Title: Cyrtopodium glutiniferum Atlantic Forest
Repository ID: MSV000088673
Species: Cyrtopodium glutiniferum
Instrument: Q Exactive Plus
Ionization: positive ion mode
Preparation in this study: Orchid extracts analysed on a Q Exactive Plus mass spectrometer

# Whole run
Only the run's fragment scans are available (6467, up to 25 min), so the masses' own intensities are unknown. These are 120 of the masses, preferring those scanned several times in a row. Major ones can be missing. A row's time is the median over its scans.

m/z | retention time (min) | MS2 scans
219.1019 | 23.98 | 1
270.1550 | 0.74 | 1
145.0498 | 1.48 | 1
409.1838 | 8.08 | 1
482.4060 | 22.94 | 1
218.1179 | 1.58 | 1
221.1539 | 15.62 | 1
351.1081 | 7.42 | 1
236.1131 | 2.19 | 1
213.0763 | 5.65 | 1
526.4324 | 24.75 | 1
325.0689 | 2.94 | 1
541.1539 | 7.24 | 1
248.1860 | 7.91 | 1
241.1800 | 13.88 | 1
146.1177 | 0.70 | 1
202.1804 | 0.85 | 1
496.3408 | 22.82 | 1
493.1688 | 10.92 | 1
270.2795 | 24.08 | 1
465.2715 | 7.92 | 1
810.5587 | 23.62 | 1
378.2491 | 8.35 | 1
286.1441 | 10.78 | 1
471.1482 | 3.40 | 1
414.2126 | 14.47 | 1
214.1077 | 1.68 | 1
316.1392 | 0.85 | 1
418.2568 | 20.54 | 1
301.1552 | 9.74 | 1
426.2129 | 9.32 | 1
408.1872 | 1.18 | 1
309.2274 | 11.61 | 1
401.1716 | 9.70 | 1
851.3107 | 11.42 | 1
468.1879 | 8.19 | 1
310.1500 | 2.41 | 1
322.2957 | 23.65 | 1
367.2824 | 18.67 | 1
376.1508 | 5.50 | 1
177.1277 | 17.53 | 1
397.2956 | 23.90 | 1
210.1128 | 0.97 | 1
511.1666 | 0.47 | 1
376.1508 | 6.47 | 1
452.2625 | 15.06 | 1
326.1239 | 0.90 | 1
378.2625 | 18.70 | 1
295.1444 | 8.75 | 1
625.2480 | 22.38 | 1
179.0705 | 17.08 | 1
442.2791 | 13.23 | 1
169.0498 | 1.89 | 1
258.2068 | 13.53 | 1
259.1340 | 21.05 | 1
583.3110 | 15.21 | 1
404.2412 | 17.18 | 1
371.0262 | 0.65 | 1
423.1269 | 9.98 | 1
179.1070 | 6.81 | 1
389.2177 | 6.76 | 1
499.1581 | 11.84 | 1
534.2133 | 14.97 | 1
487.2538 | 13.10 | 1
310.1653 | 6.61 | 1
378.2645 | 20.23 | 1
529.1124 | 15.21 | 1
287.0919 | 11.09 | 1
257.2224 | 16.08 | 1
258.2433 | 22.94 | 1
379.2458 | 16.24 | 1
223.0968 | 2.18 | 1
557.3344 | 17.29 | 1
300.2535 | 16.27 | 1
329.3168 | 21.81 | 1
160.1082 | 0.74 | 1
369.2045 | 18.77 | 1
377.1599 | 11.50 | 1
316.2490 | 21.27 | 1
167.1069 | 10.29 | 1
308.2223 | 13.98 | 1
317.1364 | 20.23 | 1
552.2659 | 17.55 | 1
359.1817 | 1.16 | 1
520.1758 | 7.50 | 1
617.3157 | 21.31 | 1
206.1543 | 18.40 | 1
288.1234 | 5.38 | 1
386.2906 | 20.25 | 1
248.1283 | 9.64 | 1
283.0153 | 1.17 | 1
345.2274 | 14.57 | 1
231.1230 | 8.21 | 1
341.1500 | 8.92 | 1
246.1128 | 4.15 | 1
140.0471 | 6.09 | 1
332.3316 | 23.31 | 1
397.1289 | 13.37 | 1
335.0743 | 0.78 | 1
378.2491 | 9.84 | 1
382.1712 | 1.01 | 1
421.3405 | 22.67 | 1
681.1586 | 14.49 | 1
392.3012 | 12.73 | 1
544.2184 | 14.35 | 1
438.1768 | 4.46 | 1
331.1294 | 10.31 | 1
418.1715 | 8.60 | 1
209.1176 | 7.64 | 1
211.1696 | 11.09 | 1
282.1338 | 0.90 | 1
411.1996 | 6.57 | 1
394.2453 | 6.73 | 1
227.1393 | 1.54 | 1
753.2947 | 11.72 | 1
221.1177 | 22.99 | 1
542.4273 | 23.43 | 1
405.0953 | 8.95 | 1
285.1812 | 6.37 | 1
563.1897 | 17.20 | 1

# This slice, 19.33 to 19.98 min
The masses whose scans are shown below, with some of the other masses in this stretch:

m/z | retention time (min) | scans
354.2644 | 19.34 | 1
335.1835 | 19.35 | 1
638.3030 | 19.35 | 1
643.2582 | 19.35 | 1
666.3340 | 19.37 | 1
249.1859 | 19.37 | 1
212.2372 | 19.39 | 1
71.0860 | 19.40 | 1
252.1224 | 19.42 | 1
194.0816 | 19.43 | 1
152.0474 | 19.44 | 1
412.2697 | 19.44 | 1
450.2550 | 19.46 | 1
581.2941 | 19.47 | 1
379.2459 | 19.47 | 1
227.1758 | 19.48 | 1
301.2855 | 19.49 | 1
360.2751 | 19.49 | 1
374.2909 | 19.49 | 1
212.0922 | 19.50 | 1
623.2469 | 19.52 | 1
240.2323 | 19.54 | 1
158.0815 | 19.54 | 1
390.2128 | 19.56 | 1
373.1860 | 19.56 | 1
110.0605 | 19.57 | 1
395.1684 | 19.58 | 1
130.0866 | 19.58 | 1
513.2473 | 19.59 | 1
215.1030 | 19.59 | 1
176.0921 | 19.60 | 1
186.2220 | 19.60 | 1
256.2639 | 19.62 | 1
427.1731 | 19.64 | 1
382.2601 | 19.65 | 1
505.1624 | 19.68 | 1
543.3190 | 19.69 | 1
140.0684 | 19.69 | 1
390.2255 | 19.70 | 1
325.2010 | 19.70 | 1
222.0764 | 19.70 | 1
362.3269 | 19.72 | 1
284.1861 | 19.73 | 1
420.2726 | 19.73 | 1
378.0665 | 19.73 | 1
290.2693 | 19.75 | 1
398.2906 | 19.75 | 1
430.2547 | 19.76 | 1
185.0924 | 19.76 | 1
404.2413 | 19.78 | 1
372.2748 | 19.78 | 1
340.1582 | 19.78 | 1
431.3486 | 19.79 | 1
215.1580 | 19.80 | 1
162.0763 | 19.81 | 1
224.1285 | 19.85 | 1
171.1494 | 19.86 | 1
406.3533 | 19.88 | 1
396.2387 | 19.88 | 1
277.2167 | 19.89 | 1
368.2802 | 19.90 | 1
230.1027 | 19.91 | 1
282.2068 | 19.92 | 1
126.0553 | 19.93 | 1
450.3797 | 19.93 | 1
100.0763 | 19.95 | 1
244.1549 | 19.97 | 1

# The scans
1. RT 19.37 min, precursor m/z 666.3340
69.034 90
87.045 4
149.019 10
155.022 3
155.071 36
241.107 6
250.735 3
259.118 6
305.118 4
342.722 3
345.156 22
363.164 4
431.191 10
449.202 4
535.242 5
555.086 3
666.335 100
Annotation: Ion C30H52NO15+, likely [M+NH4]+ of C30H48O15; structure open. (p = 0.91). Likely class: Carboxylic acids and derivatives.
Peak assignments: m/z 69.034 C4H5O+ | m/z 87.045 C4H7O2+ | m/z 155.071 C8H11O3+ | m/z 241.107 C12H17O5+ | m/z 259.118 C12H19O6+ | m/z 345.156 C16H25O8+ | m/z 535.242 C24H39O13+ | m/z 666.335 C30H52NO15+ (precursor)
Ranked candidates for C30H48O15 [M+NH4]+: CCOC(=O)CC(C)OC(=O)CC(C)OC(=O)CC(C)OC(=O)CC(C)OC(=O)CC(C)OC(=O)CC(C)OC(=O)CC(C)O (in silico) (0.22) | something else (0.78)

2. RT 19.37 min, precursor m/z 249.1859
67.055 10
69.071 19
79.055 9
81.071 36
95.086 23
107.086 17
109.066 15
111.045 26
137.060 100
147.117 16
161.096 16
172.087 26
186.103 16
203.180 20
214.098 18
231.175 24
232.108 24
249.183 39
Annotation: The ion is C16H25O2+. (p = 1.00).
Peak assignments: m/z 67.055 C5H7+ | m/z 69.071 C5H9+ | m/z 79.055 C6H7+ | m/z 81.071 C6H9+ | m/z 95.086 C7H11+ | m/z 107.086 C8H11+ | m/z 109.066 C7H9O+ | m/z 111.045 C6H7O2+ | m/z 137.060 C8H9O2+ | m/z 147.117 C11H15+ | m/z 203.180 C15H23+ | m/z 231.175 C16H23O+

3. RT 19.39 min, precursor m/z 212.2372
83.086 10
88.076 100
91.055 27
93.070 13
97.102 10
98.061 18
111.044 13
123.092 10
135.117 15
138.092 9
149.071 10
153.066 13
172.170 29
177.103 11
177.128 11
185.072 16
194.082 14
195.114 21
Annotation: Best ion formula, uncertain: C14H30N+. The call may need more than this one scan. Some main peaks are unassigned, so the spectrum may be mixed.

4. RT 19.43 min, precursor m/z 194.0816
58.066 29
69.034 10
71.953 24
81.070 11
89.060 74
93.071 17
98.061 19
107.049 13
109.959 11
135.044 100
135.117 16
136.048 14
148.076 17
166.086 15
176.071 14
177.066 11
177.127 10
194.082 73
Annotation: The ion is C10H12NO3+. (p = 0.99).
Peak assignments: m/z 58.066 C3H8N+ | m/z 69.034 C4H5O+ | m/z 81.070 C6H9+ | m/z 89.060 C4H9O2+ | m/z 93.071 C7H9+ | m/z 98.061 C5H8NO+ | m/z 107.049 C7H7O+ | m/z 135.044 C8H7O2+ | m/z 148.076 C9H10NO+ | m/z 166.086 C9H12NO2+ | m/z 176.071 C10H10NO2+ | m/z 194.082 C10H12NO3+ (precursor)
Ranked candidates for C10H11NO3 [M+H]+: N-[(E)-2-(2,5-dihydroxyphenyl)ethenyl]-N-methylformamide, CN(C=O)C=Cc1cc(O)ccc1O (0.08) | 4-(acetamidomethyl)benzoic acid, CC(=O)NCc1ccc(C(=O)O)cc1 (0.04) | something else (0.88)

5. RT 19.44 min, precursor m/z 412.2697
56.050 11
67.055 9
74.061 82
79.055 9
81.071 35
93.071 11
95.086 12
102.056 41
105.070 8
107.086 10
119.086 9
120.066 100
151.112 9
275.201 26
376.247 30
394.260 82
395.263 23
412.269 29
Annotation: Level 3: related to FA 14:2;O amide of homoserine, with +C4H6O (+70.0419 Da). 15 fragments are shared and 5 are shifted. So [M+H]+ of C22H37NO6. The scaffold is a hypothesis.
Peak assignments: m/z 56.050 C3H6N+ | m/z 67.055 C5H7+ | m/z 74.061 C3H8NO+ | m/z 79.055 C6H7+ | m/z 81.071 C6H9+ | m/z 93.071 C7H9+ | m/z 95.086 C7H11+ | m/z 102.056 C4H8NO2+ | m/z 107.086 C8H11+ | m/z 120.066 C4H10NO3+ | m/z 151.112 C10H15O+ | m/z 275.201 C18H27O2+ | m/z 394.260 C22H36NO5+ | m/z 412.269 C22H38NO6+ (precursor)

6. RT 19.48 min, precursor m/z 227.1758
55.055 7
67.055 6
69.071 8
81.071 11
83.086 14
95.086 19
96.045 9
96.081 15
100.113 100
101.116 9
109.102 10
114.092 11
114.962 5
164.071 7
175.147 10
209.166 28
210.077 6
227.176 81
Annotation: The ion is C12H23N2O2+. (p = 0.91).
Peak assignments: m/z 55.055 C4H7+ | m/z 67.055 C5H7+ | m/z 69.071 C5H9+ | m/z 81.071 C6H9+ | m/z 83.086 C6H11+ | m/z 95.086 C7H11+ | m/z 96.045 C5H6NO+ | m/z 96.081 C6H10N+ | m/z 100.113 C6H14N+ | m/z 109.102 C8H13+ | m/z 114.092 C6H12NO+ | m/z 209.166 C12H21N2O+ | m/z 227.176 C12H23N2O2+ (precursor)

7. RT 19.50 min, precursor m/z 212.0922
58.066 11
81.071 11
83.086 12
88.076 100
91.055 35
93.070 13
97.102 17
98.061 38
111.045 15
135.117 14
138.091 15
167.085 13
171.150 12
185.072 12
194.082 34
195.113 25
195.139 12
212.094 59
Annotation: The ion is C10H14NO4+. (p = 0.99).
Peak assignments: m/z 58.066 C3H8N+ | m/z 81.071 C6H9+ | m/z 83.086 C6H11+ | m/z 88.076 C4H10NO+ | m/z 91.055 C7H7+ | m/z 93.070 C7H9+ | m/z 97.102 C7H13+ | m/z 98.061 C5H8NO+ | m/z 111.045 C6H7O2+ | m/z 138.091 C8H12NO+ | m/z 194.082 C10H12NO3+ | m/z 212.094 C10H14NO4+ (precursor)

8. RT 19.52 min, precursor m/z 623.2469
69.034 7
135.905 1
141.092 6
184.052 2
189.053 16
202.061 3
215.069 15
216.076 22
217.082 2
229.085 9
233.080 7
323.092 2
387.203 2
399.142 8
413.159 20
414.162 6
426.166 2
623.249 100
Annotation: Ion C32H40NaO11+, likely [M+Na]+ of C32H40O11; structure open. (p = 0.99).
Peak assignments: m/z 69.034 C4H5O+ | m/z 141.092 C8H13O2+ | m/z 189.053 C9H10NaO3+ | m/z 202.061 C10H11NaO3+• | m/z 215.069 C11H12NaO3+ | m/z 216.076 C11H13NaO3+• | m/z 229.085 C12H14NaO3+ | m/z 233.080 C11H14NaO4+ | m/z 323.092 C19H15O5+ | m/z 387.203 C19H31O8+ | m/z 399.142 C20H24NaO7+ | m/z 413.159 C21H26NaO7+ | m/z 623.249 C32H40NaO11+ (precursor)

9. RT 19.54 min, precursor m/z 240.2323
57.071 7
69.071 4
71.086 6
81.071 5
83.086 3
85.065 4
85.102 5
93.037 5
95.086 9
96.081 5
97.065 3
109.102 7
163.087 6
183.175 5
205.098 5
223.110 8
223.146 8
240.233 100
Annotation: The ion is C15H30NO+. (p = 0.92).
Peak assignments: m/z 57.071 C4H9+ | m/z 69.071 C5H9+ | m/z 71.086 C5H11+ | m/z 81.071 C6H9+ | m/z 83.086 C6H11+ | m/z 85.065 C5H9O+ | m/z 85.102 C6H13+ | m/z 95.086 C7H11+ | m/z 96.081 C6H10N+ | m/z 97.065 C6H9O+ | m/z 109.102 C8H13+ | m/z 183.175 C12H23O+ | m/z 240.233 C15H30NO+ (precursor)

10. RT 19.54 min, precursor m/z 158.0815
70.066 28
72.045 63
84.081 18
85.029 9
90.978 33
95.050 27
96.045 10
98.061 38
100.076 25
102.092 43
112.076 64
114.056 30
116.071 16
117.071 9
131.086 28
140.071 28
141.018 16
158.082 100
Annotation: The ion is C7H12NO3+. (p = 0.97).
Peak assignments: m/z 70.066 C4H8N+ | m/z 72.045 C3H6NO+ | m/z 84.081 C5H10N+ | m/z 85.029 C4H5O2+ | m/z 95.050 C6H7O+ | m/z 96.045 C5H6NO+ | m/z 98.061 C5H8NO+ | m/z 100.076 C5H10NO+ | m/z 102.092 C5H12NO+ | m/z 112.076 C6H10NO+ | m/z 114.056 C5H8NO2+ | m/z 116.071 C5H10NO2+ | m/z 140.071 C7H10NO2+ | m/z 158.082 C7H12NO3+ (precursor)

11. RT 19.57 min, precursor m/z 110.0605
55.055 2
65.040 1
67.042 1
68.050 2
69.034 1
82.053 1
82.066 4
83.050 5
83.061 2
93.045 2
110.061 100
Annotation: The ion is C6H8NO+. (p = 0.95).
Peak assignments: m/z 55.055 C4H7+ | m/z 65.040 C5H5+ | m/z 68.050 C4H6N+ | m/z 69.034 C4H5O+ | m/z 82.066 C5H8N+ | m/z 83.050 C5H7O+ | m/z 110.061 C6H8NO+ (precursor)

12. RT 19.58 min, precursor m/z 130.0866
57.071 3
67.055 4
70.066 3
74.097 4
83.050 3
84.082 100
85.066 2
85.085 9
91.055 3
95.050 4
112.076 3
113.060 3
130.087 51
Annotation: Ion C6H12NO2+, likely [M+H]+ of C6H11NO2; structure open. (p = 0.91).
Peak assignments: m/z 67.055 C5H7+ | m/z 74.097 C4H12N+ | m/z 84.082 C5H10N+ | m/z 130.087 C6H12NO2+ (precursor)

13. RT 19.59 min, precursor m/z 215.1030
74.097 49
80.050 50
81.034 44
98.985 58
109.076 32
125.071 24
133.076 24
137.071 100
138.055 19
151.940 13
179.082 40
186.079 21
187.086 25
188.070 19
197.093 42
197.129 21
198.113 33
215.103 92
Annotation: Ion C9H15N2O4+, likely [M+H]+ of C9H14N2O4; structure open. (p = 0.98). Likely class: Diazines.
Peak assignments: m/z 74.097 C4H12N+ | m/z 80.050 C5H6N+ | m/z 81.034 C5H5O+ | m/z 109.076 C6H9N2+ | m/z 125.071 C6H9N2O+ | m/z 133.076 C8H9N2+ | m/z 137.071 C7H9N2O+ | m/z 138.055 C7H8NO2+ | m/z 179.082 C9H11N2O2+ | m/z 197.093 C9H13N2O3+ | m/z 215.103 C9H15N2O4+ (precursor)
Ranked candidates for C9H14N2O4 [M+H]+: 1-(5-methylpyrazin-2-yl)butane-1,2,3,4-tetrol, Cc1cnc(C(O)C(O)C(O)CO)cn1 (0.07) | 1-(6-methylpyrazin-2-yl)butane-1,2,3,4-tetrol, Cc1cncc(C(O)C(O)C(O)CO)n1 (0.07) | something else (0.86)

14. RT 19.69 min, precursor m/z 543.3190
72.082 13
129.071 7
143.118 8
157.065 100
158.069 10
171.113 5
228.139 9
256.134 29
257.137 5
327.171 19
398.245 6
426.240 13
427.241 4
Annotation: Ion C29H43N4O6+, likely [M+H]+ of C29H42N4O6; structure open. (p = 0.91).
Peak assignments: m/z 72.082 C4H10N+ | m/z 129.071 C10H9+ | m/z 143.118 C7H15N2O+ | m/z 157.065 C11H9O+ | m/z 171.113 C8H15N2O2+ | m/z 228.139 C15H18NO+ | m/z 256.134 C16H18NO2+ | m/z 327.171 C19H23N2O3+ | m/z 398.245 C23H32N3O3+ | m/z 426.240 C24H32N3O4+
Ranked candidates for C29H42N4O6 [M+H]+: Arthroamide, CC1NC(=O)C(C(C)C)NC(=O)CC(C=Cc2ccccc2)OC(=O)C(C(C)C)NC(=O)C(C(C)C)NC1=O (0.18) | CC(NC(=O)C(NC(=O)C=CC=Cc1ccccc1)C(C)C)C(=O)NC(C(=O)NC(C(=O)O)C(C)C)C(C)C (in silico) (0.08) | something else (0.74)

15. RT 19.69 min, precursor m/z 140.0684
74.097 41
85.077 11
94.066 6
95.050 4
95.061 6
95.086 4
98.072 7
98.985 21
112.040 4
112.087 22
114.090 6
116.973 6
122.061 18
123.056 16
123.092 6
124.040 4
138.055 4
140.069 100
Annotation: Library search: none. No formula scored well. Small ions: 98.072 C4H8N3+, 95.061 C5H7N2+.

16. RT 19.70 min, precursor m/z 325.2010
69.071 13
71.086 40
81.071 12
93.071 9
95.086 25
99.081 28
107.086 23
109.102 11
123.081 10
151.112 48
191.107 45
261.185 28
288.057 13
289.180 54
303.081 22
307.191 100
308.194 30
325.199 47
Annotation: The ion is C18H29O5+. (p = 0.99).
Peak assignments: m/z 69.071 C5H9+ | m/z 71.086 C5H11+ | m/z 81.071 C6H9+ | m/z 93.071 C7H9+ | m/z 95.086 C7H11+ | m/z 99.081 C6H11O+ | m/z 107.086 C8H11+ | m/z 109.102 C8H13+ | m/z 123.081 C8H11O+ | m/z 151.112 C10H15O+ | m/z 191.107 C12H15O2+ | m/z 261.185 C17H25O2+ | m/z 307.191 C18H27O4+ | m/z 325.199 C18H29O5+ (precursor)

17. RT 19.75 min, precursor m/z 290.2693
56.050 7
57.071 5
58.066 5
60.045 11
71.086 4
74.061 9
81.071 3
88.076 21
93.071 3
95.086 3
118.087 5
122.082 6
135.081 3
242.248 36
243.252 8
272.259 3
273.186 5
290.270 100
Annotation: The ion is C16H36NO3+. (p = 0.95).
Peak assignments: m/z 56.050 C3H6N+ | m/z 57.071 C4H9+ | m/z 58.066 C3H8N+ | m/z 60.045 C2H6NO+ | m/z 71.086 C5H11+ | m/z 74.061 C3H8NO+ | m/z 81.071 C6H9+ | m/z 88.076 C4H10NO+ | m/z 93.071 C7H9+ | m/z 95.086 C7H11+ | m/z 118.087 C5H12NO2+ | m/z 122.082 C4H12NO3+ | m/z 242.248 C15H32NO+ | m/z 272.259 C16H34NO2+ | m/z 290.270 C16H36NO3+ (precursor)

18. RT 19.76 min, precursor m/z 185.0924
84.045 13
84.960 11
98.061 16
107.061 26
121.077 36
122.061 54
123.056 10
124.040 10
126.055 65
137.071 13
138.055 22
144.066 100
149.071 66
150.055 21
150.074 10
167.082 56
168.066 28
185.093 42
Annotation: The ion is C8H13N2O3+. (p = 0.99).
Peak assignments: m/z 84.045 C4H6NO+ | m/z 98.061 C5H8NO+ | m/z 107.061 C6H7N2+ | m/z 121.077 C7H9N2+ | m/z 122.061 C7H8NO+ | m/z 123.056 C6H7N2O+ | m/z 124.040 C6H6NO2+ | m/z 126.055 C6H8NO2+ | m/z 137.071 C7H9N2O+ | m/z 138.055 C7H8NO2+ | m/z 144.066 C6H10NO3+ | m/z 149.071 C8H9N2O+ | m/z 150.055 C8H8NO2+ | m/z 167.082 C8H11N2O2+ | m/z 168.066 C8H10NO3+ | m/z 185.093 C8H13N2O3+ (precursor)

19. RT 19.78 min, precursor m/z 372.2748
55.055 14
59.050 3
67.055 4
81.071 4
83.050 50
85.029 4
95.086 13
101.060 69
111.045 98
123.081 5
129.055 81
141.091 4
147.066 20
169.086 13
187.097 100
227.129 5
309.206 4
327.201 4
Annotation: The ion is C20H38NO5+. (p = 0.99). Likely class: Fatty Acyls.
Peak assignments: m/z 55.055 C4H7+ | m/z 83.050 C5H7O+ | m/z 95.086 C7H11+ | m/z 101.060 C5H9O2+ | m/z 111.045 C6H7O2+ | m/z 123.081 C8H11O+ | m/z 129.055 C6H9O3+ | m/z 141.091 C8H13O2+ | m/z 147.066 C6H11O4+ | m/z 169.086 C9H13O3+ | m/z 187.097 C9H15O4+ | m/z 227.129 C12H19O4+

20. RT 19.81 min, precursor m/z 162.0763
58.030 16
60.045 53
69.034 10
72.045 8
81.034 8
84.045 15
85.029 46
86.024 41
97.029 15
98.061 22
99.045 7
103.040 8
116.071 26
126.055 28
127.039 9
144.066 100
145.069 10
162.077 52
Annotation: The ion is C6H12NO4+. (p = 1.00).
Peak assignments: m/z 58.030 C2H4NO+ | m/z 60.045 C2H6NO+ | m/z 69.034 C4H5O+ | m/z 72.045 C3H6NO+ | m/z 81.034 C5H5O+ | m/z 84.045 C4H6NO+ | m/z 85.029 C4H5O2+ | m/z 86.024 C3H4NO2+ | m/z 97.029 C5H5O2+ | m/z 98.061 C5H8NO+ | m/z 99.045 C5H7O2+ | m/z 103.040 C4H7O3+ | m/z 116.071 C5H10NO2+ | m/z 126.055 C6H8NO2+ | m/z 127.039 C6H7O3+ | m/z 144.066 C6H10NO3+ | m/z 162.077 C6H12NO4+ (precursor)
Ranked candidates: 2-amino-3,4,5,6-tetrahydroxyhexanal, NC(C=O)C(O)C(O)C(O)CO as [M+H-H2O]+ (0.11) | Glucosamine, NC1C(O)OC(CO)C(O)C1O as [M+H-H2O]+ (0.05) | 3-amino-2,3-dideoxy-scyllo-inosose, NC1CC(=O)C(O)C(O)C1O as [M+H]+ (0.03) | something else (0.81)

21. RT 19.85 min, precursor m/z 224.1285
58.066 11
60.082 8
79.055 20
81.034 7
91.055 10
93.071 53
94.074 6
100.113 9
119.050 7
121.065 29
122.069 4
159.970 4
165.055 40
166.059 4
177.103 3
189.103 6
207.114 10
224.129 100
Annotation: The ion is C12H18NO3+. (p = 1.00).
Peak assignments: m/z 58.066 C3H8N+ | m/z 60.082 C3H10N+ | m/z 79.055 C6H7+ | m/z 81.034 C5H5O+ | m/z 91.055 C7H7+ | m/z 93.071 C7H9+ | m/z 100.113 C6H14N+ | m/z 119.050 C8H7O+ | m/z 121.065 C8H9O+ | m/z 165.055 C9H9O3+ | m/z 224.129 C12H18NO3+ (precursor)
Ranked candidates for C12H18NO3 [M]+: tyrosine betaine, C[N+](C)(C)C(Cc1ccc(O)cc1)C(=O)O (0.10) | C[N+](C)(C)CC(OC(=O)O)c1ccccc1 (in silico) (0.05) | something else (0.85)

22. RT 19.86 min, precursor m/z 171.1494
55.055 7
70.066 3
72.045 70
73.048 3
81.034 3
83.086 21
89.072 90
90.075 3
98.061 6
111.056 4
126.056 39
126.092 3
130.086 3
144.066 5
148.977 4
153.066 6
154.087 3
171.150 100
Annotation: Ion C9H19N2O+, likely [M+H]+ of C9H18N2O; structure open. (p = 0.95).
Peak assignments: m/z 55.055 C4H7+ | m/z 72.045 C3H6NO+ | m/z 83.086 C6H11+ | m/z 89.072 C3H9N2O+ | m/z 98.061 C5H8NO+ | m/z 171.150 C9H19N2O+ (precursor)
Ranked candidates for C9H18N2O [M+H]+: 3-Cyclohexyl-1,1-dimethylurea, CN(C)C(=O)NC1CCCCC1 (0.20) | something else (0.80)

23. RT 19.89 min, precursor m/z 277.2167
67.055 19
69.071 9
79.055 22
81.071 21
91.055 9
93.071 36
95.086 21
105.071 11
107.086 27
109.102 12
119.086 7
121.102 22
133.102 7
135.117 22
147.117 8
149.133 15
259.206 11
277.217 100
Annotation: The ion is C18H29O2+. (p = 1.00).
Peak assignments: m/z 67.055 C5H7+ | m/z 69.071 C5H9+ | m/z 79.055 C6H7+ | m/z 81.071 C6H9+ | m/z 91.055 C7H7+ | m/z 93.071 C7H9+ | m/z 95.086 C7H11+ | m/z 105.071 C8H9+ | m/z 107.086 C8H11+ | m/z 109.102 C8H13+ | m/z 119.086 C9H11+ | m/z 121.102 C9H13+ | m/z 133.102 C10H13+ | m/z 135.117 C10H15+ | m/z 147.117 C11H15+ | m/z 149.133 C11H17+ | m/z 259.206 C18H27O+ | m/z 277.217 C18H29O2+ (precursor)

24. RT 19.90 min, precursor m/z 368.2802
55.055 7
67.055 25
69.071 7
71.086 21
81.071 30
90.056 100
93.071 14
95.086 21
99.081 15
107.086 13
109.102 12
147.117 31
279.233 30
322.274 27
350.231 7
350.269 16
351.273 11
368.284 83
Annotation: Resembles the [M+H]+ spectrum of FA 17:2 amide of alanine (m/z 338.2690); the precursor differs by +CH2O. 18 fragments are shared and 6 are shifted. Formula C21H37NO4, [M+H]+. The link is tentative.
Peak assignments: m/z 55.055 C4H7+ | m/z 67.055 C5H7+ | m/z 69.071 C5H9+ | m/z 81.071 C6H9+ | m/z 90.056 C3H8NO2+ | m/z 93.071 C7H9+ | m/z 95.086 C7H11+ | m/z 99.081 C6H11O+ | m/z 107.086 C8H11+ | m/z 109.102 C8H13+ | m/z 147.117 C11H15+ | m/z 279.233 C18H31O2+ | m/z 368.284 C21H38NO4+ (precursor)

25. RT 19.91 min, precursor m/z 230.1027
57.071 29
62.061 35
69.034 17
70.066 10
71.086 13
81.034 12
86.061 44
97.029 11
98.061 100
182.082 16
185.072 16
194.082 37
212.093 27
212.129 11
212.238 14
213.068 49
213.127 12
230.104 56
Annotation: The ion is C10H16NO5+. (p = 0.99).
Peak assignments: m/z 57.071 C4H9+ | m/z 62.061 C2H8NO+ | m/z 69.034 C4H5O+ | m/z 70.066 C4H8N+ | m/z 71.086 C5H11+ | m/z 81.034 C5H5O+ | m/z 86.061 C4H8NO+ | m/z 97.029 C5H5O2+ | m/z 98.061 C5H8NO+ | m/z 182.082 C9H12NO3+ | m/z 194.082 C10H12NO3+ | m/z 212.093 C10H14NO4+ | m/z 230.104 C10H16NO5+ (precursor)

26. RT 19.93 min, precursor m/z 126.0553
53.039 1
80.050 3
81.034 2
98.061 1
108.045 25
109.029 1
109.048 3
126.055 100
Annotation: Ion C6H8NO2+, likely [M+H]+ of C6H7NO2; structure open. (p = 0.99).
Peak assignments: m/z 80.050 C5H6N+ | m/z 81.034 C5H5O+ | m/z 108.045 C6H6NO+ | m/z 126.055 C6H8NO2+ (precursor)
Ranked candidates for C6H7NO2 [M+H]+: 4-iminocyclohexa-1,5-diene-1,3-diol, N=C1C=CC(O)=CC1O (0.12) | 4-Aminocatechol, Nc1ccc(O)c(O)c1 (0.11) | 2-aminobenzene-1,3-diol, Nc1c(O)cccc1O (0.07) | 3-aminobenzene-1,2-diol, Nc1cccc(O)c1O (0.05) | aminohydroquinone, Nc1cc(O)ccc1O (0.04) | something else (0.61)

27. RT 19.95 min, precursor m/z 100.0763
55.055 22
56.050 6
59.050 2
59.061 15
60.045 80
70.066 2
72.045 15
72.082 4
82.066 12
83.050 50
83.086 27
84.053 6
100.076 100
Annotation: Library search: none. No formula scored well. Losses from the precursor: NH3 to 83.050, H2O to 82.066, C2H4 to 72.045, CH3NO to 55.055. Small ions: 83.050 C5H7O+, 82.066 C5H8N+.

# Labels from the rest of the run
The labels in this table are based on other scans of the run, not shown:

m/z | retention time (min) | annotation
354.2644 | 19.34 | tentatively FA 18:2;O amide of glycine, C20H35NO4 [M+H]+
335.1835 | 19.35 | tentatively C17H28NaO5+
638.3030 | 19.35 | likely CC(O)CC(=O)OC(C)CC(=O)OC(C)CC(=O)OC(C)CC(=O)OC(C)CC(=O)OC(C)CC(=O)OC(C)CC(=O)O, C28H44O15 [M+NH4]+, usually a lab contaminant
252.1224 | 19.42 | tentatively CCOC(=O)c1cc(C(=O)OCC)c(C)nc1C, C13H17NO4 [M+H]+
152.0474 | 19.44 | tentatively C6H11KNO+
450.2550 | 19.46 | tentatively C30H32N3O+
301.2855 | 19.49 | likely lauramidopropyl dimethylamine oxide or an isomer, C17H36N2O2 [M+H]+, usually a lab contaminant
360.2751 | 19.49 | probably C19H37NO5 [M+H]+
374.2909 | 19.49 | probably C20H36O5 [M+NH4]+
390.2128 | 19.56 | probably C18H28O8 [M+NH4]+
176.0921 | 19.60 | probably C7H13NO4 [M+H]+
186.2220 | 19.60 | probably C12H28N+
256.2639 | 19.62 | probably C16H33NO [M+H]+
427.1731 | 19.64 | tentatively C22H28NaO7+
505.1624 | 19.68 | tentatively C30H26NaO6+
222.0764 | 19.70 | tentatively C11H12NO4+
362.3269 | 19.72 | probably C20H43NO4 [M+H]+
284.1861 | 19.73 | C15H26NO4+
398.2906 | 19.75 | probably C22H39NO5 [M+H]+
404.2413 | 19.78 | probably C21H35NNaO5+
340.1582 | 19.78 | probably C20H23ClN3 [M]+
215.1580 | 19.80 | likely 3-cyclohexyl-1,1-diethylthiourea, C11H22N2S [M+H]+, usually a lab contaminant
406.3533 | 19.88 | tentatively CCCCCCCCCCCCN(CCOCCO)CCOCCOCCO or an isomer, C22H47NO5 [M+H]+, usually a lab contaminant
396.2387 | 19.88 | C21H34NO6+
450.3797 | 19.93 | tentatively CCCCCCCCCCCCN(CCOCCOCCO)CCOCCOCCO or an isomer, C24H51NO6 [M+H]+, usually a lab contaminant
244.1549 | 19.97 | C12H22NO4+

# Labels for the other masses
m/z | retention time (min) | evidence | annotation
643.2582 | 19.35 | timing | probably [M+Na]+ of the molecule that gives 638.3030 (C28H44O15), usually a lab contaminant
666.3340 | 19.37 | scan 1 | probably C30H48O15 [M+NH4]+
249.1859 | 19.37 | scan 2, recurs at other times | C16H25O2+ (perhaps background, or a peak's tail)
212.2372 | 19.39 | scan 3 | tentatively C14H30N+ (the spectrum may be mixed)
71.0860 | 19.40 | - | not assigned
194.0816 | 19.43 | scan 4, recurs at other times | C10H12NO3+ (perhaps background, or a peak's tail)
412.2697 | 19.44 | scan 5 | probably C22H37NO6 [M+H]+
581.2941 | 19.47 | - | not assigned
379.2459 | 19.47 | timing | probably [M+Na]+ of the molecule that gives 374.2909 (C20H36O5)
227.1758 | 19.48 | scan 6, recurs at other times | C12H23N2O2+ (perhaps background, or a peak's tail)
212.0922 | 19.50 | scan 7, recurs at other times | C10H14NO4+ (perhaps background, or a peak's tail)
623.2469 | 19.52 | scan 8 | probably C32H40O11 [M+Na]+
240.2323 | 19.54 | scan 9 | C15H30NO+
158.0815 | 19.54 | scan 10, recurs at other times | C7H12NO3+ (perhaps background, or a peak's tail)
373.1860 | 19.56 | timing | probably [M+H]+ of the molecule that gives 390.2128 (C18H28O8)
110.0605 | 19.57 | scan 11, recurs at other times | C6H8NO+ (perhaps background, or a peak's tail)
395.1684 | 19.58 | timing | probably [M+Na]+ of the molecule that gives 390.2128 (C18H28O8)
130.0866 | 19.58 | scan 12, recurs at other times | probably C6H11NO2 [M+H]+ (perhaps background, or a peak's tail)
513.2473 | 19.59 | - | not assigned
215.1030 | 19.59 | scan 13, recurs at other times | probably C9H14N2O4 [M+H]+ (perhaps background, or a peak's tail)
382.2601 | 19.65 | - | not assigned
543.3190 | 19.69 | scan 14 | probably C29H42N4O6 [M+H]+
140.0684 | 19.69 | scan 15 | not assigned
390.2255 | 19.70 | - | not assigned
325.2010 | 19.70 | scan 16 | C18H29O5+
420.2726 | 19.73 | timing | probably [M+Na]+ of the molecule that gives 398.2906 (C22H39NO5)
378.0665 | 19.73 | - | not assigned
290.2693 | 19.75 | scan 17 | C16H36NO3+
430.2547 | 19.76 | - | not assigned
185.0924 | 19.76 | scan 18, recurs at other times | C8H13N2O3+ (perhaps background, or a peak's tail)
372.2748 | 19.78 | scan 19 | C20H38NO5+
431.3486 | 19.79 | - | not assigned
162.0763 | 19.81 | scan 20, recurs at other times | C6H12NO4+ (perhaps background, or a peak's tail)
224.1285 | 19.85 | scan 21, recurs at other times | C12H18NO3+ (perhaps background, or a peak's tail)
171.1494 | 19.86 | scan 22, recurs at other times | probably C9H18N2O [M+H]+ (perhaps background, or a peak's tail)
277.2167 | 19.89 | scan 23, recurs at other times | C18H29O2+ (perhaps background, or a peak's tail)
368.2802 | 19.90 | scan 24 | probably C21H37NO4 [M+H]+
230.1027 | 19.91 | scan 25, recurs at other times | C10H16NO5+ (perhaps background, or a peak's tail)
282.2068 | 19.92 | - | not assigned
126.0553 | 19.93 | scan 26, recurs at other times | probably C6H7NO2 [M+H]+ (perhaps background, or a peak's tail)
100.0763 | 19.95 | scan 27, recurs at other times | not assigned (perhaps background, or a peak's tail)

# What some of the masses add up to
- At 19.35 min, 2 masses probably come from one molecule, likely CC(O)CC(=O)OC(C)CC(=O)OC(C)CC(=O)OC(C)CC(=O)OC(C)CC(=O)OC(C)CC(=O)OC(C)CC(=O)O (C28H44O15), usually a lab contaminant: 638.3030 [M+NH4]+ and 643.2582 [M+Na]+.
- At 19.49 min, 2 masses probably come from one molecule, C20H36O5: 374.2909 [M+NH4]+ and 379.2459 [M+Na]+.
- At 19.56 min, 3 masses probably come from one molecule, C18H28O8: 390.2128 [M+NH4]+, 373.1860 [M+H]+ and 395.1684 [M+Na]+.
- At 19.75 min, 2 masses probably come from one molecule, C22H39NO5: 398.2906 [M+H]+ and 420.2726 [M+Na]+.